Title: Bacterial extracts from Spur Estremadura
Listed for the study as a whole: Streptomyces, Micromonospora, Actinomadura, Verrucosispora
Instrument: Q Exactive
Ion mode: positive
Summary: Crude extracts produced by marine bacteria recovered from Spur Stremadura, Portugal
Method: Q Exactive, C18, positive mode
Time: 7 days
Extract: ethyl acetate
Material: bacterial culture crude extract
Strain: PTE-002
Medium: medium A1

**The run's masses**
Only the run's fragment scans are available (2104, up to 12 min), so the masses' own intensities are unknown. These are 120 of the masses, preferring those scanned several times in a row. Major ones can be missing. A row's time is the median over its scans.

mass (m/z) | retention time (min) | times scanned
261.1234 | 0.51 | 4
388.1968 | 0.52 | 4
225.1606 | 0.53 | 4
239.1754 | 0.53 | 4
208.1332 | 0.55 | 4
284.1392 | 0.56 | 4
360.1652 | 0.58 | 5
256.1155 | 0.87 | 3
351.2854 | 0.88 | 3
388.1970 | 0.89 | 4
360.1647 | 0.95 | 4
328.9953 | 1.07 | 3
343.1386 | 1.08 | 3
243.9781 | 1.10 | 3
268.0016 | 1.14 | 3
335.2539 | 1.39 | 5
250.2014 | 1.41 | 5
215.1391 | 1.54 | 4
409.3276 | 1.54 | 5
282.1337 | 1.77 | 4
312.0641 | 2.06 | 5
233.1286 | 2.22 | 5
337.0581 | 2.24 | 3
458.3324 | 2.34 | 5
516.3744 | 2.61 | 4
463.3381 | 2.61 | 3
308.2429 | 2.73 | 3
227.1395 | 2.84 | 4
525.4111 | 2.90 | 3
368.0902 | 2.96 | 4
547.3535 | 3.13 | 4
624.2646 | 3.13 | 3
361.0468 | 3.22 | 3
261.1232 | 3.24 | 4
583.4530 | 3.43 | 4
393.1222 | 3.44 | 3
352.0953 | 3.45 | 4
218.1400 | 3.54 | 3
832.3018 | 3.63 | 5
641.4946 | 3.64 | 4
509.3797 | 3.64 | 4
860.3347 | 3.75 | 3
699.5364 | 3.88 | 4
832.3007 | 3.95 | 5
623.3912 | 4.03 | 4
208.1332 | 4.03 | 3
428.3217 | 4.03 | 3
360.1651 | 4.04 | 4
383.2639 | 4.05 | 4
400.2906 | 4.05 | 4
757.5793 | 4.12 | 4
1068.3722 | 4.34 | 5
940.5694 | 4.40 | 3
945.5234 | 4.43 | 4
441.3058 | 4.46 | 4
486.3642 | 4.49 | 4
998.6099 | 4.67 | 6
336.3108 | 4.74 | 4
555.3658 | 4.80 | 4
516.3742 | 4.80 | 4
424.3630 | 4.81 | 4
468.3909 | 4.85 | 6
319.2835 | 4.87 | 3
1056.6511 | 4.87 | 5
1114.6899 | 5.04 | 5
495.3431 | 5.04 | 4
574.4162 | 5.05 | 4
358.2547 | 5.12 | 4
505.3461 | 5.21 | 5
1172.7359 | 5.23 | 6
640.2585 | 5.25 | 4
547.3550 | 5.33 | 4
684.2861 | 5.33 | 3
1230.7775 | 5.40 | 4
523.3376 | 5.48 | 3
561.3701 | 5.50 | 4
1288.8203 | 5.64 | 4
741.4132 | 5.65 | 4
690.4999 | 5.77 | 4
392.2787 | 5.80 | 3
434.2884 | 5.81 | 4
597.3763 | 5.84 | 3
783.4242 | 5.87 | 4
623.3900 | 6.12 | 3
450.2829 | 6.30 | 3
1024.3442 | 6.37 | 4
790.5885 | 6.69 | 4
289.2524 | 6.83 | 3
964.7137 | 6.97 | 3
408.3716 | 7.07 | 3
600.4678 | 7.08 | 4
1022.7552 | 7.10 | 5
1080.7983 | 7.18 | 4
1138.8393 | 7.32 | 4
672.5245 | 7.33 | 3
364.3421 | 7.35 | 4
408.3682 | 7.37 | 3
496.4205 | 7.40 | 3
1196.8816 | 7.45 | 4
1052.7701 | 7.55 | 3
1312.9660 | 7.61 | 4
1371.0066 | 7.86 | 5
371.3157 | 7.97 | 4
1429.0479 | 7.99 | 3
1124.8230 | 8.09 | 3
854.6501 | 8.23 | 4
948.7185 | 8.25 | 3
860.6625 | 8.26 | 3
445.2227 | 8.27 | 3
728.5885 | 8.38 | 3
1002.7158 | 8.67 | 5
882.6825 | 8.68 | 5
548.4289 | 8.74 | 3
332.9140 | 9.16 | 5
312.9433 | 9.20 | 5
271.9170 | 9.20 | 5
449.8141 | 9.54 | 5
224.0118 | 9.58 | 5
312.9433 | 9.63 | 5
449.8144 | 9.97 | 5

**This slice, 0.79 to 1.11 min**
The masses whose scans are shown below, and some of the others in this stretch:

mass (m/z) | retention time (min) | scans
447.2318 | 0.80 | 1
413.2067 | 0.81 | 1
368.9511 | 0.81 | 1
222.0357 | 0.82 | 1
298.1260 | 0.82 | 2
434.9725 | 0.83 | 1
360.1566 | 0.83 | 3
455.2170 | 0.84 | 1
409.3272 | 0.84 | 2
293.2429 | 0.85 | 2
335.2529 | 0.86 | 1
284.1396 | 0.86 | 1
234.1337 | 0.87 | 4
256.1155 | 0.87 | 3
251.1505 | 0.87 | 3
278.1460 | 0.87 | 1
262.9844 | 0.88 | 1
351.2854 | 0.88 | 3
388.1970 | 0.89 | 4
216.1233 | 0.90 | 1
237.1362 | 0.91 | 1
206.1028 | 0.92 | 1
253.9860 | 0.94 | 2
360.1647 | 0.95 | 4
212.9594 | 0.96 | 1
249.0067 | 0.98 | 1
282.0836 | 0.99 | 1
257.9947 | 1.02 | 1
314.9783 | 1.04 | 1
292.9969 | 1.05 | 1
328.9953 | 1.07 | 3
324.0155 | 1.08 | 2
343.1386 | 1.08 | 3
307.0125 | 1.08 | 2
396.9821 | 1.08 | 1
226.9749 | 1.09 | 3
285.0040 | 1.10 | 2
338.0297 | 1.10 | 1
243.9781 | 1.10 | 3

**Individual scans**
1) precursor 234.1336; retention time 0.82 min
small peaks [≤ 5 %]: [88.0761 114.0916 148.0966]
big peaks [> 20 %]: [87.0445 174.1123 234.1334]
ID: Fragment formulas: 174.1123 C8H16NO3+, 87.0445 C4H7O2+. [M+H]+ of C10H19NO5; best candidate, uncertain: 2-[2-acetyloxyethyl(2-hydroxyethyl)amino]ethyl acetate, CC(=O)OCCN(CCO)CCOC(C)=O. Likely class: Carboxylic acids and derivatives.
Possible structures for C10H19NO5 [M+H]+ (probability): 2-[2-acetyloxyethyl(2-hydroxyethyl)amino]ethyl acetate, CC(=O)OCCN(CCO)CCOC(C)=O: 64%; other: 36%

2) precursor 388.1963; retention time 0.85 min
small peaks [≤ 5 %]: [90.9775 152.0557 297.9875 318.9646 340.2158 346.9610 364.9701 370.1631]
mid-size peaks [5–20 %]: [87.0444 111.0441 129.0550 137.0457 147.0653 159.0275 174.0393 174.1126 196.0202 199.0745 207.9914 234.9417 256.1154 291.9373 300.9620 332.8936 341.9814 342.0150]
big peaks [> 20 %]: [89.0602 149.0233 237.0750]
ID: C18H30NO8+; most likely C18H26O8 as [M+NH4]+. No structure assigned. A better scan would help confirm this.

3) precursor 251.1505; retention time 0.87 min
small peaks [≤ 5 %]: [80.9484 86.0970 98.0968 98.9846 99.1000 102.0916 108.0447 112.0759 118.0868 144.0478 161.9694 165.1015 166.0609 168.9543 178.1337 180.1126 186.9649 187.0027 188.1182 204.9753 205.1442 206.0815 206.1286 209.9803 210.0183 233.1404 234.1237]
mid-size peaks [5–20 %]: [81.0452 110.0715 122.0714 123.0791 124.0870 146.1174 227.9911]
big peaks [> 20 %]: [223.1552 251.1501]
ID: Fragment formulas: 223.1552 C11H19N4O+, 124.0870 C6H10N3+, 122.0714 C6H8N3+. Tentative composition C12H19N4O2+.
Possible structures for C12H18N4O2 [M+H]+ (probability): CC(=CCCO)N(C=O)Cc1cnc(C)nc1N: 20%; Cyclo(histidyl-leucyl), CC(C)CC1NC(=O)C(Cc2cnc[nH]2)NC1=O: 12%; other: 68%

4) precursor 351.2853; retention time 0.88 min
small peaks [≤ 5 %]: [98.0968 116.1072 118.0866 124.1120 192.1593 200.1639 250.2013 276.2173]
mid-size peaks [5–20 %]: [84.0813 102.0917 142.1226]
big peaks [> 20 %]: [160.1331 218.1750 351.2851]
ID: [M+H]+ of C17H38N2O5; best candidate, uncertain: CC(O)COC(C)CN(CCN(CC(C)O)CC(C)O)CC(C)O.
Possible structures for C17H38N2O5 [M+H]+ (probability): CC(O)COC(C)CN(CCN(CC(C)O)CC(C)O)CC(C)O: 62%; other: 38%

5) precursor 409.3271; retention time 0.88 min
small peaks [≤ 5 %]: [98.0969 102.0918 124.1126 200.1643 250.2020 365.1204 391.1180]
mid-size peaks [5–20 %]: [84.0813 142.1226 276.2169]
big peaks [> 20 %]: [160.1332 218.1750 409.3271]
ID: C20H45N2O6+; most likely C20H44N2O6 as [M+H]+. No structure assigned.
Possible structures for C20H44N2O6 [M+H]+ (probability): CC(O)COC(C)CN(CCN(CC(C)O)CC(C)OCC(C)O)CC(C)O (in silico): 10%; other: 90%

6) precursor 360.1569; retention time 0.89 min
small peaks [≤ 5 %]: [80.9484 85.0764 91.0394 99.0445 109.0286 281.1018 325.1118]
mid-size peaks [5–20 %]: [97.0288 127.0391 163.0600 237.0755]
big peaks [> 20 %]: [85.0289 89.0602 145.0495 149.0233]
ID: Formula candidates: C16H27NO6P+ 0.21. Small ions: 127.0391 C6H7O3+, 97.0288 C5H5O2+, 89.0602 C4H9O2+, 85.0289 C4H5O2+. Commonly read as 89.0602 (polyethylene glycol unit), though other structures fit.

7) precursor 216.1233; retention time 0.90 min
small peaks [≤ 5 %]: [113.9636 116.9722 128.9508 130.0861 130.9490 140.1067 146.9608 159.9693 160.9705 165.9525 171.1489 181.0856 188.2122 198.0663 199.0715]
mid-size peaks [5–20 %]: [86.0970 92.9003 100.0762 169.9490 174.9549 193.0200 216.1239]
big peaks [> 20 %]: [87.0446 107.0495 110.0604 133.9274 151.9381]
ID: Composition C10H18NO4+; not identified further. Some main peaks are unassigned, so the spectrum may be mixed.

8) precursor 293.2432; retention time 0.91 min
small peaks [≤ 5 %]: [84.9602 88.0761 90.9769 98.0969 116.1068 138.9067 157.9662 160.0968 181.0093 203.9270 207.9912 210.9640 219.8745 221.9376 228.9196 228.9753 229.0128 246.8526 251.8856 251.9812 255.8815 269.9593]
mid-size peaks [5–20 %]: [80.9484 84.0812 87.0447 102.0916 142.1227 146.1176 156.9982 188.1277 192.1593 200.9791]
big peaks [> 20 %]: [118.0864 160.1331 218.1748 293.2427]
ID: [M+H]+ of C14H32N2O4; a weak lead is Edetol, CC(O)CN(CCN(CC(C)O)CC(C)O)CC(C)O or something close to it.
Possible structures for C14H32N2O4 [M+H]+ (probability): Edetol, CC(O)CN(CCN(CC(C)O)CC(C)O)CC(C)O: 28%; other: 72%

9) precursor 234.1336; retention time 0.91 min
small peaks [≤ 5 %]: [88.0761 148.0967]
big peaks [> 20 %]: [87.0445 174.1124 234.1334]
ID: Peaks explained: 174.1124 C8H16NO3+, 87.0445 C4H7O2+. [M+H]+ of C10H19NO5; best candidate, uncertain: 2-[2-acetyloxyethyl(2-hydroxyethyl)amino]ethyl acetate, CC(=O)OCCN(CCO)CCOC(C)=O. Likely class: Carboxylic acids and derivatives.
Possible structures for C10H19NO5 [M+H]+ (probability): 2-[2-acetyloxyethyl(2-hydroxyethyl)amino]ethyl acetate, CC(=O)OCCN(CCO)CCOC(C)=O: 64%; other: 36%

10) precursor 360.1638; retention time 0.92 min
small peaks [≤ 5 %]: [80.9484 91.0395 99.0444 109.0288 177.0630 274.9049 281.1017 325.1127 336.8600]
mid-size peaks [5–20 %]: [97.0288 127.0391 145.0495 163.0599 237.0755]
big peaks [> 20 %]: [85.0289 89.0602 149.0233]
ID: [M+NH4]+ of C16H22O8; a weak lead is bis[2-(2-hydroxyethoxy)ethyl] benzene-1,2-dicarboxylate, O=C(OCCOCCO)c1ccccc1C(=O)OCCOCCO or something close to it. Likely class: Benzene and substituted derivatives. A better scan would help confirm this.
Possible structures for C16H22O8 [M+NH4]+ (probability): bis[2-(2-hydroxyethoxy)ethyl] benzene-1,2-dicarboxylate, O=C(OCCOCCO)c1ccccc1C(=O)OCCOCCO: 37%; other: 63%

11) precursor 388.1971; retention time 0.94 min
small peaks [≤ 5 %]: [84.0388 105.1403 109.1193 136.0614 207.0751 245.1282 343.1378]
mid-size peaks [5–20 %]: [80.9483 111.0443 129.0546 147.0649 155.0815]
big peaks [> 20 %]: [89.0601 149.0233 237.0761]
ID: C18H30NO8+; most likely C18H26O8 as [M+NH4]+. No structure assigned.

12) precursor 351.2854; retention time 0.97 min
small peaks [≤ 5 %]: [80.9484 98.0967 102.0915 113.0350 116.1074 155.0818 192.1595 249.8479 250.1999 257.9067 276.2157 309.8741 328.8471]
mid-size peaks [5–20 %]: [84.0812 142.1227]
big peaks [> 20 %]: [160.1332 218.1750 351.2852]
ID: [M+H]+ of C17H38N2O5; best candidate, uncertain: CC(O)COC(C)CN(CCN(CC(C)O)CC(C)O)CC(C)O.
Possible structures for C17H38N2O5 [M+H]+ (probability): CC(O)COC(C)CN(CCN(CC(C)O)CC(C)O)CC(C)O: 62%; other: 38%

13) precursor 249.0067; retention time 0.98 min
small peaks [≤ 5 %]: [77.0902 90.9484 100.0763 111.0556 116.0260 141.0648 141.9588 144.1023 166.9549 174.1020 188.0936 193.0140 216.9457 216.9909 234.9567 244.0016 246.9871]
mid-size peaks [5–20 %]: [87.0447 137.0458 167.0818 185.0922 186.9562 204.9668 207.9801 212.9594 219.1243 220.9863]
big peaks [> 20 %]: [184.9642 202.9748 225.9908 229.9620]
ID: Small ions: 87.0447 C4H7O2+.

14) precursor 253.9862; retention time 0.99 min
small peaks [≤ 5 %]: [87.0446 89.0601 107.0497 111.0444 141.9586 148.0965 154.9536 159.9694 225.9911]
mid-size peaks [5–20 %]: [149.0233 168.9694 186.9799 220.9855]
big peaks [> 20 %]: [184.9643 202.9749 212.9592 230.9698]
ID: Reads as inorganic or metal-containing ion.

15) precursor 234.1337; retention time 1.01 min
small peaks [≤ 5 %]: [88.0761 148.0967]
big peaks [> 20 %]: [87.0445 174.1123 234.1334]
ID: [M+H]+ of C10H19NO5; best candidate, uncertain: 2-[2-acetyloxyethyl(2-hydroxyethyl)amino]ethyl acetate, CC(=O)OCCN(CCO)CCOC(C)=O. Likely class: Carboxylic acids and derivatives.
Possible structures for C10H19NO5 [M+H]+ (probability): 2-[2-acetyloxyethyl(2-hydroxyethyl)amino]ethyl acetate, CC(=O)OCCN(CCO)CCOC(C)=O: 64%; other: 36%

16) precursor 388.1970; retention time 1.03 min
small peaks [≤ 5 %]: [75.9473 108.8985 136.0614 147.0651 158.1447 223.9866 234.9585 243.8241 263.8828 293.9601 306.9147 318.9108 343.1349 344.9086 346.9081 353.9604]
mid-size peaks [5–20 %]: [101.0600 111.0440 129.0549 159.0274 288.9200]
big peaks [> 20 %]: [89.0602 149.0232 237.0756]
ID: Small ions: 129.0549 C6H9O3+, 111.0440 C6H7O2+, 101.0600 C5H9O2+, 89.0602 C4H9O2+. Commonly read as 89.0602 (polyethylene glycol unit), though other structures fit.

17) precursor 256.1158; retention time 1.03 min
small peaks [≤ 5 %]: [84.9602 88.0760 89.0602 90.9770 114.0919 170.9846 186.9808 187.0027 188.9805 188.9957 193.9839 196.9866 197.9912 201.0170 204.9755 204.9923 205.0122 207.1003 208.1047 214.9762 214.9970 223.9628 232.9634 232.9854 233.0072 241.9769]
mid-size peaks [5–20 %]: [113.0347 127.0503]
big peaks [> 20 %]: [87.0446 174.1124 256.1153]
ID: [M+Na]+ of C10H19NO5; best candidate, uncertain: 2-[2-acetyloxyethyl(2-hydroxyethyl)amino]ethyl acetate, CC(=O)OCCN(CCO)CCOC(C)=O. Likely class: Carboxylic acids and derivatives. This ion alone may not settle the call.

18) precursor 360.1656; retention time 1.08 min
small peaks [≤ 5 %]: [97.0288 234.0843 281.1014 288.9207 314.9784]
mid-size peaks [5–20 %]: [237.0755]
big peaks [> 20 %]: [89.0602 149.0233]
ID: Fragment formulas: 149.0233 C8H5O3+, 89.0602 C4H9O2+. [M+NH4]+ of C16H22O8; a weak lead is bis[2-(2-hydroxyethoxy)ethyl] benzene-1,2-dicarboxylate, O=C(OCCOCCO)c1ccccc1C(=O)OCCOCCO or something close to it. Likely class: Benzene and substituted derivatives.
Possible structures for C16H22O8 [M+NH4]+ (probability): bis[2-(2-hydroxyethoxy)ethyl] benzene-1,2-dicarboxylate, O=C(OCCOCCO)c1ccccc1C(=O)OCCOCCO: 27%; other: 73%

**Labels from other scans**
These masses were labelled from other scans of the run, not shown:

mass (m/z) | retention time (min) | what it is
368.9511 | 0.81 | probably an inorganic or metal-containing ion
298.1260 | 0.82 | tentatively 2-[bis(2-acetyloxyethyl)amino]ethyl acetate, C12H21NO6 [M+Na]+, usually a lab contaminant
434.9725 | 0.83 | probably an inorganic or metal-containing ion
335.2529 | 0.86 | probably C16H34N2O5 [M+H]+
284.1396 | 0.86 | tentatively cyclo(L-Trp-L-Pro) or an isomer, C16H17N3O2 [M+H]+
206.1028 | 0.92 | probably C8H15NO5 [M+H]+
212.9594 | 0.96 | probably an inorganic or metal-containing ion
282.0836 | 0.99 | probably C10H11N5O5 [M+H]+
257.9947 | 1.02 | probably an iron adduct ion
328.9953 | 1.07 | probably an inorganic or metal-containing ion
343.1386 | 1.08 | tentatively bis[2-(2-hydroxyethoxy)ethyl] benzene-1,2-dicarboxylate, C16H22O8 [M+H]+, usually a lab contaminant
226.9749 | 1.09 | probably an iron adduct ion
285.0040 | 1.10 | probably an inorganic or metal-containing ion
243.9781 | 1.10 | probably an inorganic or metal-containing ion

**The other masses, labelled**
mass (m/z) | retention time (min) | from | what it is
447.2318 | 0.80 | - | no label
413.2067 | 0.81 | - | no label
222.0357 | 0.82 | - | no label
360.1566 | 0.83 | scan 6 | no label
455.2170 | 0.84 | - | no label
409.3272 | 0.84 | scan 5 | probably C20H44N2O6 [M+H]+
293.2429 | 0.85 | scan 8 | tentatively Edetol or an isomer, C14H32N2O4 [M+H]+, usually a lab contaminant
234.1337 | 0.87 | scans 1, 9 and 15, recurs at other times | tentatively 2-[2-acetyloxyethyl(2-hydroxyethyl)amino]ethyl acetate, C10H19NO5 [M+H]+ (perhaps background, or a peak's tail)
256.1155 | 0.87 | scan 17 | tentatively 2-[2-acetyloxyethyl(2-hydroxyethyl)amino]ethyl acetate, C10H19NO5 [M+Na]+
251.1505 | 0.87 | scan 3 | tentatively C12H19N4O2+
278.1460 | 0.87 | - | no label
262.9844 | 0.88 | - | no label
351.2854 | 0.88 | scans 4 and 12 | tentatively CC(O)COC(C)CN(CCN(CC(C)O)CC(C)O)CC(C)O, C17H38N2O5 [M+H]+, usually a lab contaminant
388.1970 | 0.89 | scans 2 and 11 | probably C18H26O8 [M+NH4]+
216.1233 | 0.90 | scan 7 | probably C10H18NO4+ (the spectrum may be mixed)
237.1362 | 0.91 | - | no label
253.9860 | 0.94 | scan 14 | probably an inorganic or metal-containing ion
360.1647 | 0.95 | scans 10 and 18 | tentatively bis[2-(2-hydroxyethoxy)ethyl] benzene-1,2-dicarboxylate or an isomer, C16H22O8 [M+NH4]+, usually a lab contaminant
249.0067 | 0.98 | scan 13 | no label
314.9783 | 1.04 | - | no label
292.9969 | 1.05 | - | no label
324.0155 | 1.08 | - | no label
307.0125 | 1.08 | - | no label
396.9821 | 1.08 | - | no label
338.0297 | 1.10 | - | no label